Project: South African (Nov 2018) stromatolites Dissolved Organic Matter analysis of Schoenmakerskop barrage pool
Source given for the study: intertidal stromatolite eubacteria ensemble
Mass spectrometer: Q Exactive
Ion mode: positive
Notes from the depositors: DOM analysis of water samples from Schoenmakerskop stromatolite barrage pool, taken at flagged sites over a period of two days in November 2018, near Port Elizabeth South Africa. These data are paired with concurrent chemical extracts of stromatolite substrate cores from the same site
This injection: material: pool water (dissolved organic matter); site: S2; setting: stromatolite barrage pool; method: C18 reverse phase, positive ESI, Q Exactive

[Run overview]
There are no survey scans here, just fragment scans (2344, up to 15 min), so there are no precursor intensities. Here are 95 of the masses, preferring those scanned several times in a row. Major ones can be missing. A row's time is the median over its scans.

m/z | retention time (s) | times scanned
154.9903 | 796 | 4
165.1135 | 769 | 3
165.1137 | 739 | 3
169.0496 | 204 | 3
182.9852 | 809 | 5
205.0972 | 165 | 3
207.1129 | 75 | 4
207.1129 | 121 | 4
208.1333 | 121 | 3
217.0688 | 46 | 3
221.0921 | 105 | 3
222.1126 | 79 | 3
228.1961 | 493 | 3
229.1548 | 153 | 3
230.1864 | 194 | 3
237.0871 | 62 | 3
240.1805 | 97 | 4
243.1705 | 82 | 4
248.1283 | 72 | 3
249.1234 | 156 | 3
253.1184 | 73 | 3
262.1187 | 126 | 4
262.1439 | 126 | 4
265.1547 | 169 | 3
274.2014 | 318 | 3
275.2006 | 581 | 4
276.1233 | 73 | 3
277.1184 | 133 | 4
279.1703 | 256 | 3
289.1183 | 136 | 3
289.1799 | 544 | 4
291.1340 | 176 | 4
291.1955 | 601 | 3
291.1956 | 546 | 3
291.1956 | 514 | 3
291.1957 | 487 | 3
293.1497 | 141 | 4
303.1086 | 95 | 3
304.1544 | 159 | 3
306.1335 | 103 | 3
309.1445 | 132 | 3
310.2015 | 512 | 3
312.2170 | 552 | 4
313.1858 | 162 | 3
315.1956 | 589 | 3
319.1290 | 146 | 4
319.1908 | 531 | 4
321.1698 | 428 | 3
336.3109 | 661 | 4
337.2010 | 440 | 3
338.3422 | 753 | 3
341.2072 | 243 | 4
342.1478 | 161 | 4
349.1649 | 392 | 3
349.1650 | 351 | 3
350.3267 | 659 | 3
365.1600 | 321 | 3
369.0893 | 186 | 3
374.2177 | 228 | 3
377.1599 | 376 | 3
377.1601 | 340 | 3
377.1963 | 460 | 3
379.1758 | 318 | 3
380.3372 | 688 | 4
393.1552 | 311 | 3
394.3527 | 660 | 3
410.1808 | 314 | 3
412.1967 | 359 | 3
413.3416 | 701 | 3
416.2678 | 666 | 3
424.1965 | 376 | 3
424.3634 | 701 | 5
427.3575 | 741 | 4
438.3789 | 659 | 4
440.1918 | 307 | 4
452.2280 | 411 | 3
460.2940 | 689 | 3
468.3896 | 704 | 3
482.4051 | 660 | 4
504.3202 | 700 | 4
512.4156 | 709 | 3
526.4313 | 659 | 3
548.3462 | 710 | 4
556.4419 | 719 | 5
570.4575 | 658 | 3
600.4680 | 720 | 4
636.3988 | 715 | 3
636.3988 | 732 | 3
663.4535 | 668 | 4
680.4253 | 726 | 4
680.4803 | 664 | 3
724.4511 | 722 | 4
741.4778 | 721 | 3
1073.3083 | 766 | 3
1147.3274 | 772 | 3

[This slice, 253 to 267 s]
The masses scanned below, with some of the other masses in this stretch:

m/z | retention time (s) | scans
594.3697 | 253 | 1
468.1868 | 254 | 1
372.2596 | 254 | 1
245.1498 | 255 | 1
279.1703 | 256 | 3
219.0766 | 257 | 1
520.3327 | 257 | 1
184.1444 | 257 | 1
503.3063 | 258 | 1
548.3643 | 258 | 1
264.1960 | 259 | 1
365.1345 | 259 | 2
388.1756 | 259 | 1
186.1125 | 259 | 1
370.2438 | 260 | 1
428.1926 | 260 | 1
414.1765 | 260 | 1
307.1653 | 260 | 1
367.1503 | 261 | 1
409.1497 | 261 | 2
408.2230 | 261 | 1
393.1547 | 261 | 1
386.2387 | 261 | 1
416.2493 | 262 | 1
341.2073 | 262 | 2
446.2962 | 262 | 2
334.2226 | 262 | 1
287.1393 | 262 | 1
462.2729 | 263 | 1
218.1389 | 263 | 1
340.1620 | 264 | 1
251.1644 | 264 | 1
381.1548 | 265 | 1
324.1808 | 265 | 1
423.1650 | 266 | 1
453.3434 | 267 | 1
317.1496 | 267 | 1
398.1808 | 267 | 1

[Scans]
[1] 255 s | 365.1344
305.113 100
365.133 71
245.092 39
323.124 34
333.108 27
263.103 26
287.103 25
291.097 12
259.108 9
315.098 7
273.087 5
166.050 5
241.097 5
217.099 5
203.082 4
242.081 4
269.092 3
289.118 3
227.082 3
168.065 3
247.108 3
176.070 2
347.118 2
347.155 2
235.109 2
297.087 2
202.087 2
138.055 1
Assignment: Likely formula C17H20N2O7 ([M+H]+, ion C17H21N2O7+). Confidence 0.86.
Peak formulas, by exact mass:
- 365.133 precursor
- 333.108 C16H17N2O6+ (loss of CH4O)
- 323.124 C15H19N2O6+ (loss of C2H2O)
- 315.098 C16H15N2O5+
- 305.113 C15H17N2O5+ (loss of C2H4O2)
- 291.097 C14H15N2O5+ (loss of C3H6O2)
- 287.103 C15H15N2O4+ (loss of C2H6O3)
- 273.087 C14H13N2O4+ (loss of C3H8O3)
- 263.103 C13H15N2O4+
- 259.108 C14H15N2O3+
- 245.092 C13H13N2O3+
- 241.097 C14H13N2O2+
- 166.050 C8H8NO3+

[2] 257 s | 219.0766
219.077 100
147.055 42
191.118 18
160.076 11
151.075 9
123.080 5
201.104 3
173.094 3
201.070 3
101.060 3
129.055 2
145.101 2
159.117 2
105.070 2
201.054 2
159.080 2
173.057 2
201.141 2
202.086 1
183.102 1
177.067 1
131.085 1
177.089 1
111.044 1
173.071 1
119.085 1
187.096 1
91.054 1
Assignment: Likely formula C11H10N2O3 ([M+H]+, ion C11H11N2O3+). Confidence 0.81.
Peak formulas, by exact mass:
- 219.077 precursor
- 160.076 C10H10NO+ (loss of CHNO2)
- 151.075 C9H11O2+ (loss of C2N2O)
- 147.055 C8H7N2O+ (loss of C3H4O2)
- 123.080 C8H11O+ (loss of C3N2O2)
- 105.070 C8H9+
Structure candidates for C11H10N2O3 [M+H]+, most likely first:
- O=C(O)CCn1cnc2ccccc2c1=O, p=0.10
- none of these, p=0.90

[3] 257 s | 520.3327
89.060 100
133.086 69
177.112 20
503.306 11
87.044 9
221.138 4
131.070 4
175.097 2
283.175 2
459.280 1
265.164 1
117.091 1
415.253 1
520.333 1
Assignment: [M+NH4]+ of undecaethylene glycol (C22H46O12); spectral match. OCCOCCOCCOCCOCCOCCOCCOCCOCCOCCOCCO.
Peak formulas, by exact mass:
- 520.333 precursor
- 503.306 C22H47O12+ (loss of NH3)
- 221.138 C10H21O5+
- 177.112 C8H17O4+
- 175.097 C8H15O4+
- 133.086 C6H13O3+
- 131.070 C6H11O3+
- 89.060 C4H9O2+
- 87.044 C4H7O2+

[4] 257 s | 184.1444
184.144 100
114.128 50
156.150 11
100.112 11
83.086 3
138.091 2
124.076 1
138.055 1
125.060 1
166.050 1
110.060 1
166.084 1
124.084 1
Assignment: Likely formula C9H17N3O ([M+H]+, ion C9H18N3O+). Confidence 0.89. Likely class: Carboxylic acids and derivatives.
Peak formulas, by exact mass:
- 184.144 precursor
- 156.150 C8H18N3+ (loss of CO)
- 114.128 C7H16N+ (loss of C2H2N2O)
- 100.112 C6H14N+ (loss of C3H4N2O)
- 83.086 C6H11+
Structure candidates for C9H17N3O [M+H]+, most likely first:
- CCCCCC1C(=O)N=C(N)N1C (in silico), p=0.16
- none of these, p=0.84

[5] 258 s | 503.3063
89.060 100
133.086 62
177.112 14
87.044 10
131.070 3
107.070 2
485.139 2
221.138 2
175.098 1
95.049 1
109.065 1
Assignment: Appears at about the same time as scan 3, and together they fit one molecule, C22H46O12, as [M+NH4]+ there and [M+H]+ here. C22H46O12, seen as [M+H]+. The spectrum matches undecaethylene glycol, OCCOCCOCCOCCOCCOCCOCCOCCOCCOCCOCCO (MSI level 2). No standard was run, so an isomer is possible. Class: Organooxygen compounds.
Peak formulas, by exact mass:
- 221.138 C10H21O5+
- 177.112 C8H17O4+
- 133.086 C6H13O3+
- 131.070 C6H11O3+
- 107.070 C4H11O3+
- 89.060 C4H9O2+
- 87.044 C4H7O2+

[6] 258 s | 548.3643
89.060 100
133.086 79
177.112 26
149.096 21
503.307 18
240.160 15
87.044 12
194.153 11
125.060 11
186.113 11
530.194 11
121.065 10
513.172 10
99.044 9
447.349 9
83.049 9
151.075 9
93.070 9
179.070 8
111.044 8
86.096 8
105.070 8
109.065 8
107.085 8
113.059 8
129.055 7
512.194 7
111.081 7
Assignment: Likely formula C24H50O12 ([M+NH4]+, ion C24H54NO12+). Confidence 0.88. Likely class: Organooxygen compounds. A better scan would help confirm this.
Peak formulas, by exact mass:
- 503.307 C22H47O12+ (loss of C2H7N)
- 240.160 C13H22NO3+
- 194.153 C12H20NO+
- 186.113 C9H16NO3+
- 179.070 C10H11O3+
- 177.112 C8H17O4+
- 151.075 C9H11O2+
- 149.096 C10H13O+
- 133.086 C6H13O3+
- 129.055 C6H9O3+
- 125.060 C7H9O2+
- 121.065 C8H9O+
- 113.059 C6H9O2+
- 111.081 C7H11O+
- 111.044 C6H7O2+
- 109.065 C7H9O+
- 107.085 C8H11+
- 105.070 C8H9+
- 99.044 C5H7O2+
- 93.070 C7H9+
- 89.060 C4H9O2+
- 87.044 C4H7O2+
- 83.049 C5H7O+
Structure candidates for C24H50O12 [M+NH4]+, most likely first:
- CCOCCOCCOCCOCCOCCOCCOCCOCCOCCOCCOCCO (in silico), p=0.07
- OCCOCCOCCOCCOCCCCOCCOCCOCCOCCOCCOCCO (in silico), p=0.03
- none of these, p=0.90

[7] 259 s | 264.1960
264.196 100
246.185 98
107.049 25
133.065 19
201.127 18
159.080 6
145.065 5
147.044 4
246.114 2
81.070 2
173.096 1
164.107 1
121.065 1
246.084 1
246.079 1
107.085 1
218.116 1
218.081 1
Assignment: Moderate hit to Desvenlafaxine, CN(C)CC(c1ccc(O)cc1)C1(O)CCCCC1; C16H25NO2 as [M+H]+. The formula is firmer than the structure. Class: Organic oxygen compounds > Organooxygen compounds.
Peak formulas, by exact mass:
- 264.196 precursor
- 246.185 C16H24NO+ (loss of H2O)
- 201.127 C14H17O+
- 164.107 C10H14NO+
- 145.065 C10H9O+
- 133.065 C9H9O+
- 121.065 C8H9O+

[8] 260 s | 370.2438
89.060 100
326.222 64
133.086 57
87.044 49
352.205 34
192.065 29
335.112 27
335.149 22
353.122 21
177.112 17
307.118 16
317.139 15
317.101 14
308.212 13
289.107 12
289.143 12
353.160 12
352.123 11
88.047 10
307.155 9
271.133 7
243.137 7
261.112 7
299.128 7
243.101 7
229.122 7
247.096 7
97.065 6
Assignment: The ion is C16H36NO8+. Another ion of the same compound would help confirm this.

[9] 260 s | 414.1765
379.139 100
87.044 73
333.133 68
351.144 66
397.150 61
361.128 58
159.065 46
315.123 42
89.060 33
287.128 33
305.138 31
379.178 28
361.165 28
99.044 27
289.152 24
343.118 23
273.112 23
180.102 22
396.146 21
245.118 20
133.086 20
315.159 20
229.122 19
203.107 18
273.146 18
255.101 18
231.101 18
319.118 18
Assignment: The ion is C19H28NO9+. Confidence 0.99.
Peak formulas, by exact mass:
- 397.150 C19H25O9+ (loss of NH3)
- 379.139 C19H23O8+ (loss of H2O + NH3)
- 361.128 C19H21O7+ (loss of 2 H2O + NH3)
- 351.144 C18H23O7+ (loss of CH5NO2)
- 343.118 C19H19O6+
- 333.133 C18H21O6+
- 319.118 C17H19O6+
- 315.123 C18H19O5+
- 305.138 C17H21O5+
- 287.128 C17H19O4+
- 273.112 C16H17O4+
- 255.101 C16H15O3+
- 245.118 C15H17O3+
- 231.101 C14H15O3+
- 229.122 C15H17O2+
- 203.107 C13H15O2+
- 180.102 C10H14NO2+
- 159.065 C7H11O4+
- 133.086 C6H13O3+
- 99.044 C5H7O2+
- 89.060 C4H9O2+
- 87.044 C4H7O2+

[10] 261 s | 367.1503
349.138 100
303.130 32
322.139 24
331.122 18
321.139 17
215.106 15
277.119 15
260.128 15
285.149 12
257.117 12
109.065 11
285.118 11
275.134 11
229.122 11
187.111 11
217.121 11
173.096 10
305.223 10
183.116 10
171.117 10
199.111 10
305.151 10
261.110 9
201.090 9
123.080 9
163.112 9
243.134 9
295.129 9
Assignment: Small ions: 171.117 C13H15+, 163.112 C11H15O+, 123.080 C8H11O+, 109.065 C7H9O+.

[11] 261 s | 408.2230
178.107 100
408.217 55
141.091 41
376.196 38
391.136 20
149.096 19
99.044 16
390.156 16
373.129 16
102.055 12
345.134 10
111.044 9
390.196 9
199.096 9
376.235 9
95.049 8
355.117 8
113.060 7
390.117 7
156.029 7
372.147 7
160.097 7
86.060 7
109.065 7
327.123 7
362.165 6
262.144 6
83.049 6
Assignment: Candidate ion formulas, none certain: C18H34NO9+, score 0.33. Mass differences fit CH4O to 376.196. Small ions: 160.097 C7H14NO3+, 156.029 C6H6NO4+, 149.096 C10H13O+, 141.091 C8H13O2+, 113.060 C6H9O2+, 111.044 C6H7O2+, 109.065 C7H9O+, 102.055 C4H8NO2+, 99.044 C5H7O2+, 95.049 C6H7O+, 86.060 C4H8NO+, 83.049 C5H7O+.

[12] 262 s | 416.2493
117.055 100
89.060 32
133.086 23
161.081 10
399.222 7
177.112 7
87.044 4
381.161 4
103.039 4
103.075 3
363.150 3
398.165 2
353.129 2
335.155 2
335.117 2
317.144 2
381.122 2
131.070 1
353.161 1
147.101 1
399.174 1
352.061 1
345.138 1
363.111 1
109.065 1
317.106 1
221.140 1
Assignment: Tentatively COC(=O)COCCOCCOCCOCCOCCOCCOCCO or a related isomer (C17H34O10, [M+NH4]+). Confidence 0.52. Likely class: Carboxylic acids and derivatives.
Peak formulas, by exact mass:
- 399.222 C17H35O10+ (loss of NH3)
- 177.112 C8H17O4+
- 161.081 C7H13O4+
- 133.086 C6H13O3+
- 117.055 C5H9O3+
- 89.060 C4H9O2+
- 87.044 C4H7O2+
Structure candidates for C17H34O10 [M+NH4]+, most likely first:
- COC(=O)COCCOCCOCCOCCOCCOCCOCCO, p=0.38
- none of these, p=0.62

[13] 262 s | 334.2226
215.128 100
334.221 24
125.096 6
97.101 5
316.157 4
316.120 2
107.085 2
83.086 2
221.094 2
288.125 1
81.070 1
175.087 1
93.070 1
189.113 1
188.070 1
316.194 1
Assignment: Candidate ion formulas, none certain: C16H32NO6+, score 0.86. If C16H32NO6+: fragments: 215.128 C11H19O4+, 125.096 C8H13O+, 97.101 C7H13+.

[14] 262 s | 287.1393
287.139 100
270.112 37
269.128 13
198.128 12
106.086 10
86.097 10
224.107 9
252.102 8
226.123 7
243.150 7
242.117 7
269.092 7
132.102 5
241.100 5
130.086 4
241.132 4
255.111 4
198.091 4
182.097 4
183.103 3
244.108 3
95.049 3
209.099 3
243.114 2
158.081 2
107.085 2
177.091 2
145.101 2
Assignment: The ion is C16H19N2O3+. Confidence 1.00.
Peak formulas, by exact mass:
- 287.139 precursor
- 270.112 C16H16NO3+ (loss of NH3)
- 269.128 C16H17N2O2+ (loss of H2O)
- 252.102 C16H14NO2+ (loss of H2O + NH3)
- 243.150 C15H19N2O+ (loss of CO2)
- 242.117 C15H16NO2+ (loss of CH3NO)
- 226.123 C15H16NO+ (loss of CH3NO2)
- 224.107 C15H14NO+ (loss of CH5NO2)
- 198.128 C14H16N+ (loss of C2H3NO3)
- 198.091 C13H12NO+ (loss of C3H7NO2)
- 182.097 C13H12N+
- 177.091 C11H13O2+
- 158.081 C7H12NO3+
- 145.101 C11H13+
- 132.102 C6H14NO2+
- 130.086 C6H12NO2+
- 107.085 C8H11+
- 106.086 C4H12NO2+
- 95.049 C6H7O+
- 86.097 C5H12N+

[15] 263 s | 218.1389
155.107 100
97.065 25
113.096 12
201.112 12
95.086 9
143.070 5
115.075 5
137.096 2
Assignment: The ion is C10H20NO4+. Confidence 1.00.
Peak formulas, by exact mass:
- 201.112 C10H17O4+ (loss of NH3)
- 155.107 C9H15O2+ (loss of CH5NO2)
- 143.070 C7H11O3+ (loss of C3H9NO)
- 115.075 C6H11O2+
- 113.096 C7H13O+
- 97.065 C6H9O+
- 95.086 C7H11+

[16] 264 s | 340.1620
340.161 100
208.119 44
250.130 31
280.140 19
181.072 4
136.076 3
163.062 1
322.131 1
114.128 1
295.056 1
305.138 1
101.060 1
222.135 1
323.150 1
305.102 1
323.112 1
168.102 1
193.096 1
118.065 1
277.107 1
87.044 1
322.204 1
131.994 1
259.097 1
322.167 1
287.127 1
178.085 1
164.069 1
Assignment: Mass differences fit C2H4O2 to 280.140, C5H8O4 to 208.119. Small ions: 136.076 C8H10NO+.

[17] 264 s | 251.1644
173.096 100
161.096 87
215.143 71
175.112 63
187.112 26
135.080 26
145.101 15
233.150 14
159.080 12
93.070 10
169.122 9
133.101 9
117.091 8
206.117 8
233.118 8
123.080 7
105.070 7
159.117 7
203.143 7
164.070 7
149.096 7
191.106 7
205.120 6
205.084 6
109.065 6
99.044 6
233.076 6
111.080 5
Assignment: The ion is C15H23O3+. Confidence 1.00.
Peak formulas, by exact mass:
- 215.143 C15H19O+ (loss of 2 H2O)
- 203.143 C14H19O+ (loss of CH4O2)
- 191.106 C12H15O2+ (loss of C3H8O)
- 187.112 C13H15O+
- 175.112 C12H15O+ (loss of C3H8O2)
- 173.096 C12H13O+
- 169.122 C10H17O2+ (loss of C5H6O)
- 161.096 C11H13O+ (loss of C4H10O2)
- 159.117 C12H15+ (loss of C3H8O3)
- 149.096 C10H13O+
- 145.101 C11H13+
- 135.080 C9H11O+
- 133.101 C10H13+
- 123.080 C8H11O+
- 117.091 C6H13O2+
- 111.080 C7H11O+
- 109.065 C7H9O+
- 105.070 C8H9+
- 99.044 C5H7O2+
- 93.070 C7H9+

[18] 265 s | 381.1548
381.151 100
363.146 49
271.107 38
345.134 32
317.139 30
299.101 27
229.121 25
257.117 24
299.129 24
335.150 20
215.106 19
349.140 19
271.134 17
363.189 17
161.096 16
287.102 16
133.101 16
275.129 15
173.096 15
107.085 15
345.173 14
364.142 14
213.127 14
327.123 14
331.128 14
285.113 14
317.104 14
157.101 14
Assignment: Mass differences fit 2 H2O to 345.134, CH2O2 to 335.150, 3 H2O to 327.123, CH2O2 + H2O to 317.139. Small ions: 157.101 C12H13+, 133.101 C10H13+, 107.085 C8H11+.

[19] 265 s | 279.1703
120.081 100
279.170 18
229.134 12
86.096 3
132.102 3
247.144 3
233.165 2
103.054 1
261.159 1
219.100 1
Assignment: Tentatively H-Phe-Leu-OH, CC(C)CC(NC(=O)C(N)Cc1ccccc1)C(=O)O or a related isomer (C15H22N2O3, [M+H]+). Confidence 0.54.
Peak formulas, by exact mass:
- 279.170 precursor
- 229.134 C14H17N2O+
- 120.081 C8H10N+

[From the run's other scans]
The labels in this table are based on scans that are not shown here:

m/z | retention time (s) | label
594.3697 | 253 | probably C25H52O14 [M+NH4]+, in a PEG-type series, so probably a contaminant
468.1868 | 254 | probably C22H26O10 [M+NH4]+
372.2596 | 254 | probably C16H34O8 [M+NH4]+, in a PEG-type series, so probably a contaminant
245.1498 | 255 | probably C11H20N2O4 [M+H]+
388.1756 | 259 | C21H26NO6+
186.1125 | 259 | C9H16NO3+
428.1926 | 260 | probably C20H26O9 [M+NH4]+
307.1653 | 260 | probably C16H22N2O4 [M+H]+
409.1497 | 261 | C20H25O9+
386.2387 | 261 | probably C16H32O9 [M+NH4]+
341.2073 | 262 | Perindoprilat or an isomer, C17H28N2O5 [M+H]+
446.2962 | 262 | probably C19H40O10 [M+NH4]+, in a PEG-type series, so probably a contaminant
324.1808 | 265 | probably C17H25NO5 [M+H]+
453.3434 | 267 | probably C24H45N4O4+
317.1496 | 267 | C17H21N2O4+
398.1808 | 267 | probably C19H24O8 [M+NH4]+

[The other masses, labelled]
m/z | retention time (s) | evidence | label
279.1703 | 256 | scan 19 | tentatively H-Phe-Leu-OH or an isomer, C15H22N2O3 [M+H]+
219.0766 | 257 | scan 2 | probably C11H10N2O3 [M+H]+
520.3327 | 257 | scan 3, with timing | probably [M+NH4]+ of the molecule that gives 503.3063 (putatively undecaethylene glycol), usually a lab contaminant
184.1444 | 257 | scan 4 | probably C9H17N3O [M+H]+
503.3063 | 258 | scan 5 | putatively undecaethylene glycol, C22H46O12 [M+H]+, usually a lab contaminant
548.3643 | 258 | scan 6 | probably C24H50O12 [M+NH4]+, in a PEG-type series, so probably a contaminant
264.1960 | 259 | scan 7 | tentatively Desvenlafaxine or an isomer, C16H25NO2 [M+H]+
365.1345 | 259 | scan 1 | probably C17H20N2O7 [M+H]+
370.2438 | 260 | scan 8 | probably C16H36NO8+
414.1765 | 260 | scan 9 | C19H28NO9+
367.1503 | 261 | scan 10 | no label
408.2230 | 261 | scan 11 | no label
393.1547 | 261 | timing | probably [M+H-H2O]+ of the molecule that gives 428.1926 (C20H26O9)
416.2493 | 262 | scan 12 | tentatively COC(=O)COCCOCCOCCOCCOCCOCCOCCO or an isomer, C17H34O10 [M+NH4]+, usually a lab contaminant
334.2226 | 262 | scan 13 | no label
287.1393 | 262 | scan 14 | C16H19N2O3+
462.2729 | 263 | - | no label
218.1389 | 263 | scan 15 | C10H20NO4+
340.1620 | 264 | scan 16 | no label
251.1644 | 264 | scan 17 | C15H23O3+
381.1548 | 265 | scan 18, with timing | probably [M+H]+ of the molecule that gives 398.1808 (C19H24O8)
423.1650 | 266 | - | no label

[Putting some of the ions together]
- At 258 s, 2 masses probably come from one molecule, putatively undecaethylene glycol (C22H46O12), usually a lab contaminant: 503.3063 [M+H]+ and 520.3327 [M+NH4]+.
- At 260 s, 2 masses probably come from one molecule, C20H26O9: 428.1926 [M+NH4]+ and 393.1547 [M+H-H2O]+.
- At 267 s, 2 masses probably come from one molecule, C19H24O8: 398.1808 [M+NH4]+ and 381.1548 [M+H]+.